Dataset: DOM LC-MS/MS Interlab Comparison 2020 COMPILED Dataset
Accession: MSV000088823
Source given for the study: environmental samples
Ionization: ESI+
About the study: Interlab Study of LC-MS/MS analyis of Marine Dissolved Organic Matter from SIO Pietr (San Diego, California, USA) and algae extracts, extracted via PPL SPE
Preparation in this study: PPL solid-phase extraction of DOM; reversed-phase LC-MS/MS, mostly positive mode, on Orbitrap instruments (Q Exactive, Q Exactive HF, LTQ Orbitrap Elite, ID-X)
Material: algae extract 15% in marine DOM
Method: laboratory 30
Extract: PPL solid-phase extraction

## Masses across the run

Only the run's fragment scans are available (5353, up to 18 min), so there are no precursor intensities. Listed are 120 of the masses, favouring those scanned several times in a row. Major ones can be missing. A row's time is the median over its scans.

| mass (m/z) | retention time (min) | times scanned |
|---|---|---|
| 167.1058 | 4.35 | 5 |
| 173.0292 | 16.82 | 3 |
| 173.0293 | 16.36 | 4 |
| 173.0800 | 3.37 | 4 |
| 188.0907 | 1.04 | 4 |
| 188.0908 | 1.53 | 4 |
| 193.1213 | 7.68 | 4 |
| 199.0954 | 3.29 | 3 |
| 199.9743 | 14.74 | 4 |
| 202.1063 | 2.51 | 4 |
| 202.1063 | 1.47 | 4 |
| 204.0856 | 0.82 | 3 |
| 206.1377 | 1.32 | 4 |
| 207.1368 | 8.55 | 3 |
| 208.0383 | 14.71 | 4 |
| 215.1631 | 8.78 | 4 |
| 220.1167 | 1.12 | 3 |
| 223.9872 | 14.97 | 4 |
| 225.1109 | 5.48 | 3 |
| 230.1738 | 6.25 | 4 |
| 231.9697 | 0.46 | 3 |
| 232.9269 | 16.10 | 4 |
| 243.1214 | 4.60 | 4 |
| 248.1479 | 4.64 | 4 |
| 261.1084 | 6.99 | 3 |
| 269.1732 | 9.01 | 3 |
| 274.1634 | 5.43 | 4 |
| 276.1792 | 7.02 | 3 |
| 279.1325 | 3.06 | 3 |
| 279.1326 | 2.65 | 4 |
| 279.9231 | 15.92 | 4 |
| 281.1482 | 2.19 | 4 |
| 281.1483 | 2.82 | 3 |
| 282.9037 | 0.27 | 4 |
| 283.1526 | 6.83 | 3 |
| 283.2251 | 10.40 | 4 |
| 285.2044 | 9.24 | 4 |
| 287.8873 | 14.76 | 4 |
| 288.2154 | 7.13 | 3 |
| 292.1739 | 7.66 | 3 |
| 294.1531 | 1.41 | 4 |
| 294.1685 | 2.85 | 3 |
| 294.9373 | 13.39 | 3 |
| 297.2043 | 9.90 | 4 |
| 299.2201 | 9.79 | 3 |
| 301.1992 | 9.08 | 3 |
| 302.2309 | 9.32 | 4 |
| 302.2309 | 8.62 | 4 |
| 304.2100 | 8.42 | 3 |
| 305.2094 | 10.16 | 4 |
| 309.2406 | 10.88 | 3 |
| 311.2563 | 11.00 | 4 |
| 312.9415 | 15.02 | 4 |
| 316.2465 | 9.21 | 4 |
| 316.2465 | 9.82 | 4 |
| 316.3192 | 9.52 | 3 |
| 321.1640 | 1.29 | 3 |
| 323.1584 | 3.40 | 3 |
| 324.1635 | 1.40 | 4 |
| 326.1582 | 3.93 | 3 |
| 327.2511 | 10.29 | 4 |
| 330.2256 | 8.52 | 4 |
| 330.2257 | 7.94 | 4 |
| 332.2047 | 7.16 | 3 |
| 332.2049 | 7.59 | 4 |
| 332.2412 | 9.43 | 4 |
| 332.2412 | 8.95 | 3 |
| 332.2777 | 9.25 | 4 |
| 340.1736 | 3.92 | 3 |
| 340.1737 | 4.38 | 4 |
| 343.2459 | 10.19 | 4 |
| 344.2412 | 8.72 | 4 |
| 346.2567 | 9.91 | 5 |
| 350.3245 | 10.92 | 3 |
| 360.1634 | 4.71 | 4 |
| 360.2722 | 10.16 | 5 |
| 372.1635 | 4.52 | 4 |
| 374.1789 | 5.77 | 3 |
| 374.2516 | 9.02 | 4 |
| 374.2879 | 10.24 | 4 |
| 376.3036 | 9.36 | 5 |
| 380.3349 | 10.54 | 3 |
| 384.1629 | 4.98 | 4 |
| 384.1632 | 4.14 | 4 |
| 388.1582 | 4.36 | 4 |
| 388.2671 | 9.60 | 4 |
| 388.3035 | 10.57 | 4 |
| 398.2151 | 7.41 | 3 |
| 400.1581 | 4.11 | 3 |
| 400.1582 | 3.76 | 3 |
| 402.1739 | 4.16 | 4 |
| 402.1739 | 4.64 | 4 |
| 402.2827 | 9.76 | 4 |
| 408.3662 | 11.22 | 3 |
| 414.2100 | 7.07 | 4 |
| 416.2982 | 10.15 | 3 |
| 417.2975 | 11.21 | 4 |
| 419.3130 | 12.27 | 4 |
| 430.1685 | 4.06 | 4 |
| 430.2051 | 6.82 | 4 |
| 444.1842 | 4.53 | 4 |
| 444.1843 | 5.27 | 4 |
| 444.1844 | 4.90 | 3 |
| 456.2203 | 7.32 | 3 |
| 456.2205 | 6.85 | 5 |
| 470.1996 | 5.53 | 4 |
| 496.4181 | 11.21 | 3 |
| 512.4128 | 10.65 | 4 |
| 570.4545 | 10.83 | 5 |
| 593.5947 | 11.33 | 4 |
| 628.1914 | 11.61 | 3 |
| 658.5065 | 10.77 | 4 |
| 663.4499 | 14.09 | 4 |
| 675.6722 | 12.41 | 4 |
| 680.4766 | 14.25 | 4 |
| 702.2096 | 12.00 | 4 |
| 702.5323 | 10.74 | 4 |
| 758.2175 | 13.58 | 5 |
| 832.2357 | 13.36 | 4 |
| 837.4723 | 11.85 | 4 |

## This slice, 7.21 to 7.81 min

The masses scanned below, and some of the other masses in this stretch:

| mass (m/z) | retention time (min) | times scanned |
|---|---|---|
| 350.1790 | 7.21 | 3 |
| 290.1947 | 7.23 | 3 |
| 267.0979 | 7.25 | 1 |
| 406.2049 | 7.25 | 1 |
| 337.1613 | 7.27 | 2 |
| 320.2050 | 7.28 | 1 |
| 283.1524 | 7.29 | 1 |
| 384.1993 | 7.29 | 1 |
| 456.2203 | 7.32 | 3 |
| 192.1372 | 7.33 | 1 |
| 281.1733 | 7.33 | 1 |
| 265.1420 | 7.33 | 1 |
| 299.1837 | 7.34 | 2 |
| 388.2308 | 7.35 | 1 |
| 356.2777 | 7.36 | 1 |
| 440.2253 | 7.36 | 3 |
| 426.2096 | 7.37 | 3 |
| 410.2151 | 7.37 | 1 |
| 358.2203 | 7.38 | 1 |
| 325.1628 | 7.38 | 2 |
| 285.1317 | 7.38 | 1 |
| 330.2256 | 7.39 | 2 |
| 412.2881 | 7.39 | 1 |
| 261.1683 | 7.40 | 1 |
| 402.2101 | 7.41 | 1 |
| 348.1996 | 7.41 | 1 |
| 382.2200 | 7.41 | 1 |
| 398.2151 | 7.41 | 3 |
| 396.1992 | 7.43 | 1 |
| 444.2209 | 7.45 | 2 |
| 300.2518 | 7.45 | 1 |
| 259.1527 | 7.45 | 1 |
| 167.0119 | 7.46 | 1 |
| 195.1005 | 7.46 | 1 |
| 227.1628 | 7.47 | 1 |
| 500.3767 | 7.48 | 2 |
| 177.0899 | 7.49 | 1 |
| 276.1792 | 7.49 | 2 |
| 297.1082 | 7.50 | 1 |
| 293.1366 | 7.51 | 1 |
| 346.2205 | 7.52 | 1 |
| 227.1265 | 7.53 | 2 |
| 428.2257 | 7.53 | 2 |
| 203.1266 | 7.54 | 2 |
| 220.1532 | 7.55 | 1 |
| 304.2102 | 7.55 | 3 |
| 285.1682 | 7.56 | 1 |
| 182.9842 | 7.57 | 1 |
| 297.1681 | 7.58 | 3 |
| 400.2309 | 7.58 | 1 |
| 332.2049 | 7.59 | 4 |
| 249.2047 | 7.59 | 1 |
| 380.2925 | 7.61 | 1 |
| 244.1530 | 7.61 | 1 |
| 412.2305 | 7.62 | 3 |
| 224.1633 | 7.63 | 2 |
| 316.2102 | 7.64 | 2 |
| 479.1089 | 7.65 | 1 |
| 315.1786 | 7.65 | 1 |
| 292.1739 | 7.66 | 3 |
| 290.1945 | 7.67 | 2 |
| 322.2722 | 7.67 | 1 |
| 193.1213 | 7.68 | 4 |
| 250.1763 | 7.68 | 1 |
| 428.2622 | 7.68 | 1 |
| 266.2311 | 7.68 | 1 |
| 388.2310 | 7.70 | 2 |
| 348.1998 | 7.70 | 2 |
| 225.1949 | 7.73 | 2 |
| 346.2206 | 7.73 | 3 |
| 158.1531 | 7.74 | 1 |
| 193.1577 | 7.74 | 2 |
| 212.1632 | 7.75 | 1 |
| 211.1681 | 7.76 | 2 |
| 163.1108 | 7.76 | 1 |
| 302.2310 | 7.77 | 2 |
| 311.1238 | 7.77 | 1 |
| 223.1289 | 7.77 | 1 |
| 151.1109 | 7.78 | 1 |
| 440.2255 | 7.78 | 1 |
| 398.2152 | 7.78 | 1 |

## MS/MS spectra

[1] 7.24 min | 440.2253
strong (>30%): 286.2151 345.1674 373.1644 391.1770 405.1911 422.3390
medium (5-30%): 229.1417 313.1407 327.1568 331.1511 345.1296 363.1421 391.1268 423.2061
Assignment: The ion is C22H34NO8+.

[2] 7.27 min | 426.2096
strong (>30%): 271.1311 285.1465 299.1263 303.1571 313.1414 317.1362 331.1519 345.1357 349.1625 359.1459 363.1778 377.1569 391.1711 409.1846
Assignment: C21H32NO8+; most likely C21H28O8 as [M+NH4]+. No structure assigned. Estimated probability 0.95.
Assigned peaks: 285.1465 = C18H21O3+; 299.1263 = C18H19O4+; 303.1571 = C18H23O4+; 313.1414 = C19H21O4+; 317.1362 = C18H21O5+; 331.1519 = C19H23O5+; 349.1625 = C19H25O6+; 359.1459 = C20H23O6+; 363.1778 = C20H27O6+; 377.1569 = C20H25O7+

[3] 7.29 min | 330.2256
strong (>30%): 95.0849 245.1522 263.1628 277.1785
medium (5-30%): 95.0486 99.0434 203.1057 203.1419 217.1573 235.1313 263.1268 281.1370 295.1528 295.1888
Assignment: C17H32NO5+; most likely C17H28O5 as [M+NH4]+. No structure assigned. Estimated probability 0.99.
Assigned peaks: 95.0486 = C6H7O+; 95.0849 = C7H11+; 99.0434 = C5H7O2+; 203.1419 = C14H19O+; 217.1573 = C15H21O+; 235.1313 = C14H19O3+; 245.1522 = C16H21O2+; 263.1628 = C16H23O3+; 277.1785 = C17H25O3+; 295.1888 = C17H27O4+

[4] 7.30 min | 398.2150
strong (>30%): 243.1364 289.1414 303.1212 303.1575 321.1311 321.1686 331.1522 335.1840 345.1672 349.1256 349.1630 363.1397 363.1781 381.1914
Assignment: C20H32NO7+; most likely C20H28O7 as [M+NH4]+. No structure assigned. Estimated probability 0.99.
Assigned peaks: 289.1414 = C17H21O4+; 303.1212 = C17H19O5+; 303.1575 = C18H23O4+; 321.1311 = C17H21O6+; 321.1686 = C18H25O5+; 331.1522 = C19H23O5+; 335.1840 = C19H27O5+; 345.1672 = C20H25O5+; 349.1630 = C19H25O6+; 363.1781 = C20H27O6+

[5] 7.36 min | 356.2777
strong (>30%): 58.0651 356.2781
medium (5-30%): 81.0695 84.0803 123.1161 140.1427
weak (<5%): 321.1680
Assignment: C20H38NO4+; most likely C20H37NO4 as [M+H]+. No structure assigned. Estimated probability 0.96.
Assigned peaks: 58.0651 = C3H8N+; 81.0695 = C6H9+; 84.0803 = C5H10N+; 123.1161 = C9H15+; 140.1427 = C9H18N+; 356.2781 = C20H38NO4+ (precursor)

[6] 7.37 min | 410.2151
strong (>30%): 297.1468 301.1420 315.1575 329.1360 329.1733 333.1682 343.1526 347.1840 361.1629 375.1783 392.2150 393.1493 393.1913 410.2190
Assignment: C21H32NO7+; most likely C21H28O7 as [M+NH4]+. No structure assigned. Estimated probability 0.96.
Assigned peaks: 297.1468 = C19H21O3+; 301.1420 = C18H21O4+; 315.1575 = C19H23O4+; 329.1360 = C19H21O5+; 329.1733 = C20H25O4+; 333.1682 = C19H25O5+; 343.1526 = C20H23O5+; 347.1840 = C20H27O5+; 361.1629 = C20H25O6+; 375.1783 = C21H27O6+; 410.2190 = C21H32NO7+ (precursor)

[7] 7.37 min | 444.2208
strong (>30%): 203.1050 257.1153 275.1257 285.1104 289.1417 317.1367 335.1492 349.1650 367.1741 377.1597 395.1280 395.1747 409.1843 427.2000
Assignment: The ion is C21H34NO9+. A better scan would help confirm this.

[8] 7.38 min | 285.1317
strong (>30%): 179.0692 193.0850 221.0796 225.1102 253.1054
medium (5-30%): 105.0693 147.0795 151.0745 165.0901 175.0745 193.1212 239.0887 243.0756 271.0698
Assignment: C14H21O6+; most likely C14H20O6 as [M+H]+. No structure assigned. Estimated probability 0.96.
Assigned peaks: 105.0693 = C8H9+; 147.0795 = C10H11O+; 151.0745 = C9H11O2+; 165.0901 = C10H13O2+; 175.0745 = C11H11O2+; 179.0692 = C10H11O3+; 193.0850 = C11H13O3+; 193.1212 = C12H17O2+; 221.0796 = C12H13O4+; 225.1102 = C12H17O4+; 253.1054 = C13H17O5+

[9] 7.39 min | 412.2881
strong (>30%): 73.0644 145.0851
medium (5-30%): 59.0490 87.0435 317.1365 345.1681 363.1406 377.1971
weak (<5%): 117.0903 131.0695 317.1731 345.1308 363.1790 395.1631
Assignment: Best ion formula, uncertain: C19H42NO8+. Estimated probability 0.53.
Assigned peaks: 59.0490 = C3H7O+; 73.0644 = C4H9O+; 87.0435 = C4H7O2+; 117.0903 = C6H13O2+; 131.0695 = C6H11O3+; 145.0851 = C7H13O3+

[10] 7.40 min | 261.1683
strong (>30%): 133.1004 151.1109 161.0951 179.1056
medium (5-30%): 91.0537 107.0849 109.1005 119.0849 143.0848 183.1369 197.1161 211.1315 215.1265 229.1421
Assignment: C13H25O5+; most likely C13H24O5 as [M+H]+. No structure assigned. Estimated probability 1.00.
Assigned peaks: 91.0537 = C7H7+; 107.0849 = C8H11+; 109.1005 = C8H13+; 119.0849 = C9H11+; 133.1004 = C10H13+; 143.0848 = C11H11+; 151.1109 = C10H15O+; 161.0951 = C11H13O+; 179.1056 = C11H15O2+; 183.1369 = C11H19O2+; 197.1161 = C11H17O3+; 211.1315 = C12H19O3+; 215.1265 = C11H19O4+; 229.1421 = C12H21O4+

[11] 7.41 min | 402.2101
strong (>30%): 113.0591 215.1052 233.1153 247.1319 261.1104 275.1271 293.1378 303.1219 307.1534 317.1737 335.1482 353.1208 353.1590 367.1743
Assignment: C19H32NO8+; most likely C19H28O8 as [M+NH4]+. No structure assigned. Estimated probability 0.96.
Assigned peaks: 113.0591 = C6H9O2+; 215.1052 = C14H15O2+; 275.1271 = C16H19O4+; 303.1219 = C17H19O5+

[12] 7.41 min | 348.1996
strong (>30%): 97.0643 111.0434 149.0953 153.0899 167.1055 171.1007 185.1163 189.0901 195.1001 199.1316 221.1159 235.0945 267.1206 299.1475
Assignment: C16H30NO7+; most likely C16H26O7 as [M+NH4]+. No structure assigned. Estimated probability 0.84.
Assigned peaks: 97.0643 = C6H9O+; 111.0434 = C6H7O2+; 149.0953 = C10H13O+; 153.0899 = C9H13O2+; 167.1055 = C10H15O2+; 171.1007 = C9H15O3+; 185.1163 = C10H17O3+; 189.0901 = C12H13O2+; 199.1316 = C11H19O3+; 221.1159 = C13H17O3+; 235.0945 = C13H15O4+; 267.1206 = C14H19O5+; 299.1475 = C15H23O6+

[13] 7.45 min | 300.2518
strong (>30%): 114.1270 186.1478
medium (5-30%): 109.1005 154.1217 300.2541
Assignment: Best ion formula, uncertain: C17H34NO3+. Estimated probability 0.86.
Assigned peaks: 109.1005 = C8H13+; 114.1270 = C7H16N+; 154.1217 = C9H16NO+; 186.1478 = C10H20NO2+; 300.2541 = C17H34NO3+ (precursor)

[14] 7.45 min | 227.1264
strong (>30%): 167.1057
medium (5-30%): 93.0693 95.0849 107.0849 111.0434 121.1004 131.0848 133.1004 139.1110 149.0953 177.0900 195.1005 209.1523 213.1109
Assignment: C12H19O4+; most likely C12H18O4 as [M+H]+. No structure assigned. Estimated probability 0.98.
Assigned peaks: 93.0693 = C7H9+; 95.0849 = C7H11+; 107.0849 = C8H11+; 111.0434 = C6H7O2+; 121.1004 = C9H13+; 131.0848 = C10H11+; 133.1004 = C10H13+; 139.1110 = C9H15O+; 149.0953 = C10H13O+; 167.1057 = C10H15O2+; 177.0900 = C11H13O2+; 195.1005 = C11H15O3+; 213.1109 = C11H17O4+

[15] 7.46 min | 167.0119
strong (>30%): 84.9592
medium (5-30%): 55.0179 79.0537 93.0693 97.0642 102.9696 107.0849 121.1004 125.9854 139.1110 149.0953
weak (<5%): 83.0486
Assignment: Reads as calcium adduct ion (CaC5H7N2O2+). Estimated probability 0.76.

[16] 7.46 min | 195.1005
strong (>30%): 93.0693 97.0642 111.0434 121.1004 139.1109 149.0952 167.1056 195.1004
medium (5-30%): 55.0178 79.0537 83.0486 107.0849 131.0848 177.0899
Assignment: The ion is C11H15O3+. Estimated probability 1.00.
Assigned peaks: 55.0178 = C3H3O+; 79.0537 = C6H7+; 83.0486 = C5H7O+; 93.0693 = C7H9+; 97.0642 = C6H9O+; 107.0849 = C8H11+; 111.0434 = C6H7O2+; 121.1004 = C9H13+; 131.0848 = C10H11+; 139.1109 = C9H15O+; 149.0952 = C10H13O+; 167.1056 = C10H15O2+; 177.0899 = C11H13O2+; 195.1004 = C11H15O3+ (precursor)

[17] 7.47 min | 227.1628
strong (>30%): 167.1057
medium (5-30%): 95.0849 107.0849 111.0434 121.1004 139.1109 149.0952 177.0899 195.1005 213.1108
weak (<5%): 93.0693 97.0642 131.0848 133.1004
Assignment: The ion is C13H23O3+. Estimated probability 1.00.
Assigned peaks: 93.0693 = C7H9+; 95.0849 = C7H11+; 97.0642 = C6H9O+; 107.0849 = C8H11+; 111.0434 = C6H7O2+; 121.1004 = C9H13+; 131.0848 = C10H11+; 133.1004 = C10H13+; 139.1109 = C9H15O+; 149.0952 = C10H13O+; 167.1057 = C10H15O2+

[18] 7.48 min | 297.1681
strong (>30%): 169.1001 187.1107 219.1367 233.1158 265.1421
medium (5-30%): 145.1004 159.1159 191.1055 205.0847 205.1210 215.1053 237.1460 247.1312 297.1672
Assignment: The ion is C16H25O5+. Estimated probability 1.00.
Assigned peaks: 145.1004 = C11H13+; 159.1159 = C12H15+; 169.1001 = C13H13+; 187.1107 = C13H15O+; 191.1055 = C12H15O2+; 205.1210 = C13H17O2+; 215.1053 = C14H15O2+; 219.1367 = C14H19O2+; 233.1158 = C14H17O3+; 247.1312 = C15H19O3+; 265.1421 = C15H21O4+; 297.1672 = C16H25O5+ (precursor)

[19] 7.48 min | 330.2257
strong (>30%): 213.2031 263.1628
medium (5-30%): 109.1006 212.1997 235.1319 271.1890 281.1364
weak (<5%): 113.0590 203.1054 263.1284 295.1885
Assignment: The ion is C17H32NO5+. Estimated probability 0.98.
Assigned peaks: 109.1006 = C8H13+; 113.0590 = C6H9O2+; 212.1997 = C13H26NO+; 235.1319 = C14H19O3+; 263.1628 = C16H23O3+; 271.1890 = C15H27O4+; 295.1885 = C17H27O4+

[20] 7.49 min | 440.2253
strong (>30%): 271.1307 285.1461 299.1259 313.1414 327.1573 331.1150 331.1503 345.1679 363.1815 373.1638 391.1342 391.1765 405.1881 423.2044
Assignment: C22H34NO8+; most likely C22H30O8 as [M+NH4]+. No structure assigned.

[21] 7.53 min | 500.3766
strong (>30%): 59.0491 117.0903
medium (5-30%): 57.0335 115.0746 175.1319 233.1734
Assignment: Likely PPG (8), CC(O)COC(C)COC(C)COC(C)COC(C)COC(C)COC(C)COC(C)CO (C24H50O9, [M+NH4]+). Estimated probability 0.72.
Structure candidates for C24H50O9 [M+NH4]+, most likely first: PPG (8), CC(O)COC(C)COC(C)COC(C)COC(C)COC(C)COC(C)COC(C)CO (0.72); CC(O)COC(C)COC(C)COC(C)COCC(C)OCC(C)OCC(C)OCC(C)O (0.06); none of these (0.22)
Assigned peaks: 57.0335 = C3H5O+; 59.0491 = C3H7O+; 115.0746 = C6H11O2+; 117.0903 = C6H13O2+; 175.1319 = C9H19O3+; 233.1734 = C12H25O4+

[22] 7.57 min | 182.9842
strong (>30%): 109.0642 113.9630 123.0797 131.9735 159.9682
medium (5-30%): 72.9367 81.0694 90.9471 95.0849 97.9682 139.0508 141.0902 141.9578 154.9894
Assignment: Likely inorganic or metal-containing ion. A better scan would help confirm this. Estimated probability 0.78.

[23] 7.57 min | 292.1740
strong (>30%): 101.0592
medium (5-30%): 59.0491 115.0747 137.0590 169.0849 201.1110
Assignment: C13H26NO6+; most likely C13H22O6 as [M+NH4]+. No structure assigned. A better scan would help confirm this. Estimated probability 0.91.
Assigned peaks: 59.0491 = C3H7O+; 101.0592 = C5H9O2+; 115.0747 = C6H11O2+; 137.0590 = C8H9O2+; 201.1110 = C10H17O4+

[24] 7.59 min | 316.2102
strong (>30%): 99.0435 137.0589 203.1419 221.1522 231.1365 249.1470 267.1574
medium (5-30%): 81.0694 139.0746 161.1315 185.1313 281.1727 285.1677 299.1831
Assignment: The ion is C16H30NO5+. Estimated probability 1.00.
Assigned peaks: 81.0694 = C6H9+; 99.0435 = C5H7O2+; 137.0589 = C8H9O2+; 139.0746 = C8H11O2+; 161.1315 = C12H17+; 185.1313 = C14H17+; 203.1419 = C14H19O+; 221.1522 = C14H21O2+; 231.1365 = C15H19O2+; 249.1470 = C15H21O3+; 267.1574 = C15H23O4+; 281.1727 = C16H25O4+; 285.1677 = C15H25O5+; 299.1831 = C16H27O5+

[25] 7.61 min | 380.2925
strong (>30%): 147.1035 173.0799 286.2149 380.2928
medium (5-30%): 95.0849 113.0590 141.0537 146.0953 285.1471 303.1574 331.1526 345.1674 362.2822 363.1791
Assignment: Best ion formula, uncertain: C26H38NO+. Estimated probability 0.58.
Assigned peaks: 95.0849 = C7H11+; 146.0953 = C10H12N+; 147.1035 = C10H13N+•; 286.2149 = C19H28NO+; 362.2822 = C26H36N+; 380.2928 = C26H38NO+ (precursor)

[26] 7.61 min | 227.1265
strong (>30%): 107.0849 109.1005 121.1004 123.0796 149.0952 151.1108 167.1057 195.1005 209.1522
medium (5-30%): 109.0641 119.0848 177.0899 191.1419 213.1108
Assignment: The ion is C12H19O4+. Estimated probability 1.00.
Assigned peaks: 107.0849 = C8H11+; 109.0641 = C7H9O+; 109.1005 = C8H13+; 119.0848 = C9H11+; 121.1004 = C9H13+; 123.0796 = C8H11O+; 149.0952 = C10H13O+; 151.1108 = C10H15O+; 167.1057 = C10H15O2+; 177.0899 = C11H13O2+; 195.1005 = C11H15O3+; 213.1108 = C11H17O4+

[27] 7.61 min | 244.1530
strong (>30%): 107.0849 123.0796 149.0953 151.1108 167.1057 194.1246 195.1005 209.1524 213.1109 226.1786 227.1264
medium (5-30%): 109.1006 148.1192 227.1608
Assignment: C12H22NO4+; most likely C12H18O4 as [M+NH4]+. No structure assigned. Estimated probability 0.99.
Assigned peaks: 107.0849 = C8H11+; 109.1006 = C8H13+; 123.0796 = C8H11O+; 149.0953 = C10H13O+; 151.1108 = C10H15O+; 167.1057 = C10H15O2+; 195.1005 = C11H15O3+; 213.1109 = C11H17O4+; 227.1264 = C12H19O4+

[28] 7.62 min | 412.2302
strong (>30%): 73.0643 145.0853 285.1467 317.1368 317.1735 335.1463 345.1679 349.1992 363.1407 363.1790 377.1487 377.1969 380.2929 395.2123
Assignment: The ion is C21H34NO7+. Estimated probability 0.99.
Assigned peaks: 73.0643 = C4H9O+; 145.0853 = C7H13O3+; 285.1467 = C18H21O3+; 317.1368 = C18H21O5+; 317.1735 = C19H25O4+; 335.1463 = C18H23O6+; 345.1679 = C20H25O5+; 349.1992 = C20H29O5+; 363.1790 = C20H27O6+

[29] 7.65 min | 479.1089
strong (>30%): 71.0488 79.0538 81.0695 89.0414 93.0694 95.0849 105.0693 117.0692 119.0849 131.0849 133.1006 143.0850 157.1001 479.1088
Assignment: Ranked ion formulas (unconfirmed): C21H23N2O9S+, score 0.43. Low-mass fragments fit 157.1001 C12H13+, 143.0850 C11H11+, 133.1006 C10H13+, 131.0849 C10H11+, 119.0849 C9H11+, 117.0692 C9H9+, 105.0693 C8H9+, 95.0849 C7H11+, 93.0694 C7H9+, 81.0695 C6H9+, 79.0538 C6H7+, 71.0488 C4H7O+.

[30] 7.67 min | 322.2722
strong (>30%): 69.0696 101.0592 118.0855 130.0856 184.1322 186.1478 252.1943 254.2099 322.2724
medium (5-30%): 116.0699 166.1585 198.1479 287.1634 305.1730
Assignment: C20H36NO2+; most likely C20H35NO2 as [M+H]+. No structure assigned. Estimated probability 0.87.
Assigned peaks: 69.0696 = C5H9+; 101.0592 = C5H9O2+; 116.0699 = C5H10NO2+; 118.0855 = C5H12NO2+; 130.0856 = C6H12NO2+; 166.1585 = C11H20N+; 184.1322 = C10H18NO2+; 186.1478 = C10H20NO2+; 198.1479 = C11H20NO2+; 252.1943 = C15H26NO2+; 254.2099 = C15H28NO2+; 322.2724 = C20H36NO2+ (precursor)

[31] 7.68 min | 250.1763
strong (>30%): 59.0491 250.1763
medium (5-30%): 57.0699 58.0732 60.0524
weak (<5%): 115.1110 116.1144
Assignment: [M+Na]+ of C13H25NO2; a weak lead is 13-aminotridec-8-enoic acid, NCCCCC=CCCCCCCC(=O)O or something close to it. Another ion of the same compound would help confirm this. Estimated probability 0.62.
Assigned peaks: 57.0699 = C4H9+; 59.0491 = C3H7O+; 115.1110 = C7H15O+; 250.1763 = C13H25NNaO2+ (precursor)

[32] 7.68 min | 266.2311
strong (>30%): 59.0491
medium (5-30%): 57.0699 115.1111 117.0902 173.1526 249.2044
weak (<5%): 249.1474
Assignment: [M+NH4]+ of C13H28O4; a weak lead is Tri(propylene glycol) butyl ether, CCCCOCC(C)OCC(C)OCC(C)O or something close to it. Estimated probability 0.56.
Structure candidates for C13H28O4 [M+NH4]+, most likely first: Tri(propylene glycol) butyl ether, CCCCOCC(C)OCC(C)OCC(C)O (0.37); 3-[3-(3-butoxypropoxy)propoxy]propan-1-ol, CCCCOCCCOCCCOCCCO (0.14); none of these (0.49)
Assigned peaks: 57.0699 = C4H9+; 59.0491 = C3H7O+; 115.1111 = C7H15O+; 117.0902 = C6H13O2+; 173.1526 = C10H21O2+; 249.2044 = C13H29O4+

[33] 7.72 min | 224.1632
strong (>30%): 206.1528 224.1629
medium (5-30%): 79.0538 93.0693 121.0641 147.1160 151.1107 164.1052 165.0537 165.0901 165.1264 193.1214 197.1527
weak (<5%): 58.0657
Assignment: C13H22NO2+; most likely C13H21NO2 as [M+H]+. No structure assigned. Estimated probability 0.75.
Assigned peaks: 58.0657 = C3H8N+; 79.0538 = C6H7+; 93.0693 = C7H9+; 121.0641 = C8H9O+; 147.1160 = C11H15+; 151.1107 = C10H15O+; 164.1052 = C10H14NO+; 165.0901 = C10H13O2+; 165.1264 = C11H17O+; 193.1214 = C12H17O2+; 197.1527 = C12H21O2+; 206.1528 = C13H20NO+; 224.1629 = C13H22NO2+ (precursor)

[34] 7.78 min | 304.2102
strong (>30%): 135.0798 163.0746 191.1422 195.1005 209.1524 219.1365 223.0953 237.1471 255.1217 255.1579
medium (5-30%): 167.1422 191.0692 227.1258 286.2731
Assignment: The ion is C15H30NO5+. A better scan would help confirm this. Estimated probability 0.98.
Assigned peaks: 135.0798 = C9H11O+; 163.0746 = C10H11O2+; 167.1422 = C11H19O+; 191.1422 = C13H19O+; 209.1524 = C13H21O2+; 219.1365 = C14H19O2+; 227.1258 = C12H19O4+; 237.1471 = C14H21O3+; 255.1579 = C14H23O4+

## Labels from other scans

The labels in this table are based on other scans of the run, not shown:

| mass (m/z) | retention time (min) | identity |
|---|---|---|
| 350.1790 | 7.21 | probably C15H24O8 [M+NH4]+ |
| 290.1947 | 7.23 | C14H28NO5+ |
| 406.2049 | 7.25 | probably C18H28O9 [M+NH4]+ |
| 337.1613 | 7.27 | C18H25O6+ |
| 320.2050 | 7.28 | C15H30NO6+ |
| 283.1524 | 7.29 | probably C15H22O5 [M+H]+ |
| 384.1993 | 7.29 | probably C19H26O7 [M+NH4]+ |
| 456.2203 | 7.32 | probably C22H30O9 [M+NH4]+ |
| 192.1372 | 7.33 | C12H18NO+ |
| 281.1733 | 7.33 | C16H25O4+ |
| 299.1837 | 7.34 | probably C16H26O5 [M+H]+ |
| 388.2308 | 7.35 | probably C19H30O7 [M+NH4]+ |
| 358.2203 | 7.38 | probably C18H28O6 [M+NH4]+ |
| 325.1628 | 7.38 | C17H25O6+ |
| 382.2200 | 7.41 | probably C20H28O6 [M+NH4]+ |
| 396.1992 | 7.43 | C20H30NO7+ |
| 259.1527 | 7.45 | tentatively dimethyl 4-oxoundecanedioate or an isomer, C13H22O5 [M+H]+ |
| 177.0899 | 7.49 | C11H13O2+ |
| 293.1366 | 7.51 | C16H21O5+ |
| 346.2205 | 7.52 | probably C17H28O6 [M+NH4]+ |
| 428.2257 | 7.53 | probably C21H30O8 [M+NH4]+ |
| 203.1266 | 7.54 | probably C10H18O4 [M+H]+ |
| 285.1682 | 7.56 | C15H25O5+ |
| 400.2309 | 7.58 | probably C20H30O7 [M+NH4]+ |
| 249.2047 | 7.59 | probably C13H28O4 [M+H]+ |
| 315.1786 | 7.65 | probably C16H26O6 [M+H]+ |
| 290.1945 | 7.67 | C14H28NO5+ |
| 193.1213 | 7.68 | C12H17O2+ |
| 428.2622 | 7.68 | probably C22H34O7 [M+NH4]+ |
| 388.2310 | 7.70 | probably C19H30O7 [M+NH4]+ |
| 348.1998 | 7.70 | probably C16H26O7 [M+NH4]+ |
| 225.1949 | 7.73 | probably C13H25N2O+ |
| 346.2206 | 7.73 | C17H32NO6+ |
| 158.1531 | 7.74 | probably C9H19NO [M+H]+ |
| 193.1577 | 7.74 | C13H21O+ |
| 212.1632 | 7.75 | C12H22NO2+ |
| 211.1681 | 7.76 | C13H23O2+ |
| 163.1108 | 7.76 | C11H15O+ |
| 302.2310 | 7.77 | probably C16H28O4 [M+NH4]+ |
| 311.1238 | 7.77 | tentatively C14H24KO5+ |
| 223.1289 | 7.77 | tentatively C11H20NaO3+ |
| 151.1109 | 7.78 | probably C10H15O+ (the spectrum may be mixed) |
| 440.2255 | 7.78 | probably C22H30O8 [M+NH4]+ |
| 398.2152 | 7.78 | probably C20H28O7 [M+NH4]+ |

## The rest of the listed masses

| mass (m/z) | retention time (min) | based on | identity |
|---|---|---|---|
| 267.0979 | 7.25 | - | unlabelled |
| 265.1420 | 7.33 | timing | probably [M+H-H2O]+ of the molecule that gives 283.1524 (C15H22O5) |
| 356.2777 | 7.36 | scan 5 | probably C20H37NO4 [M+H]+ |
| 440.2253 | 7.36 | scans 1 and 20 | probably C22H30O8 [M+NH4]+ |
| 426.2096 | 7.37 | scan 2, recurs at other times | probably C21H28O8 [M+NH4]+ (perhaps background, or a peak's tail) |
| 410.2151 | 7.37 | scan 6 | probably C21H28O7 [M+NH4]+ |
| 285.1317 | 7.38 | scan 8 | probably C14H20O6 [M+H]+ |
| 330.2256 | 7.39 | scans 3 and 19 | probably C17H28O5 [M+NH4]+ |
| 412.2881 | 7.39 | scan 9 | tentatively C19H42NO8+ |
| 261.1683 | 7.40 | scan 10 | probably C13H24O5 [M+H]+ |
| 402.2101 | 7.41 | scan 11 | probably C19H28O8 [M+NH4]+ |
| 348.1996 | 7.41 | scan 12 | probably C16H26O7 [M+NH4]+ |
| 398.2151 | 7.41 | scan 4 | probably C20H28O7 [M+NH4]+ |
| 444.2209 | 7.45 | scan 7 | probably C21H34NO9+ |
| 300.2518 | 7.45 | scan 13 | tentatively C17H34NO3+ |
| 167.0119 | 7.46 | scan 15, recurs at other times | probably a calcium adduct ion (perhaps background, or a peak's tail) |
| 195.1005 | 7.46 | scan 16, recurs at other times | C11H15O3+ (perhaps background, or a peak's tail) |
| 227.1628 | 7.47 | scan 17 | C13H23O3+ |
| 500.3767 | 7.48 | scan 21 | likely PPG (8), C24H50O9 [M+NH4]+, usually a lab contaminant |
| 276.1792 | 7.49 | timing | probably [M+NH4]+ of the molecule that gives 259.1527 (tentatively dimethyl 4-oxoundecanedioate or an isomer) |
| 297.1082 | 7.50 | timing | probably [M+K]+ of the molecule that gives 259.1527 (tentatively dimethyl 4-oxoundecanedioate or an isomer) |
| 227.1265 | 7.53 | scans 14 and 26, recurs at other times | probably C12H18O4 [M+H]+ (perhaps background, or a peak's tail) |
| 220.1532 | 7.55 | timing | probably [M+NH4]+ of the molecule that gives 203.1266 (C10H18O4) |
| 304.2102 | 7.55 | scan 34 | probably C15H30NO5+ |
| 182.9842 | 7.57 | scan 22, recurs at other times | probably an inorganic or metal-containing ion (perhaps background, or a peak's tail) |
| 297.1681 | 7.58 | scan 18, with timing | probably [M+H-H2O]+ of the molecule that gives 315.1786 (C16H26O6) |
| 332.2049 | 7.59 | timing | probably [M+NH4]+ of the molecule that gives 315.1786 (C16H26O6) |
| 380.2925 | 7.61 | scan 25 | tentatively C26H38NO+ |
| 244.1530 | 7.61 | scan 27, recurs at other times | probably C12H18O4 [M+NH4]+ (perhaps background, or a peak's tail) |
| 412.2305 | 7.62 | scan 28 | C21H34NO7+ |
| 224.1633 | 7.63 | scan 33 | probably C13H21NO2 [M+H]+ |
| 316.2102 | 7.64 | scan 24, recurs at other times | C16H30NO5+ (perhaps background, or a peak's tail) |
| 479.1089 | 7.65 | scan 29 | unlabelled |
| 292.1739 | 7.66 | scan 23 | probably C13H22O6 [M+NH4]+ |
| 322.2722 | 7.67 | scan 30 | probably C20H35NO2 [M+H]+ |
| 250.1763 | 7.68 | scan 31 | tentatively 13-aminotridec-8-enoic acid or an isomer, C13H25NO2 [M+Na]+ |
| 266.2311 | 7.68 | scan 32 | tentatively Tri(propylene glycol) butyl ether or an isomer, C13H28O4 [M+NH4]+, usually a lab contaminant |

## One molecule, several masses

- At 7.29 min, 2 masses probably come from one molecule, C15H22O5: 283.1524 [M+H]+ and 265.1420 [M+H-H2O]+.
- At 7.45 min, 3 masses probably come from one molecule, tentatively dimethyl 4-oxoundecanedioate or an isomer (C13H22O5): 259.1527 [M+H]+, 276.1792 [M+NH4]+ and 297.1082 [M+K]+.
- At 7.54 min, 2 masses probably come from one molecule, C10H18O4: 203.1266 [M+H]+ and 220.1532 [M+NH4]+.
- At 7.65 min, 3 masses probably come from one molecule, C16H26O6: 315.1786 [M+H]+, 332.2049 [M+NH4]+ and 297.1681 [M+H-H2O]+.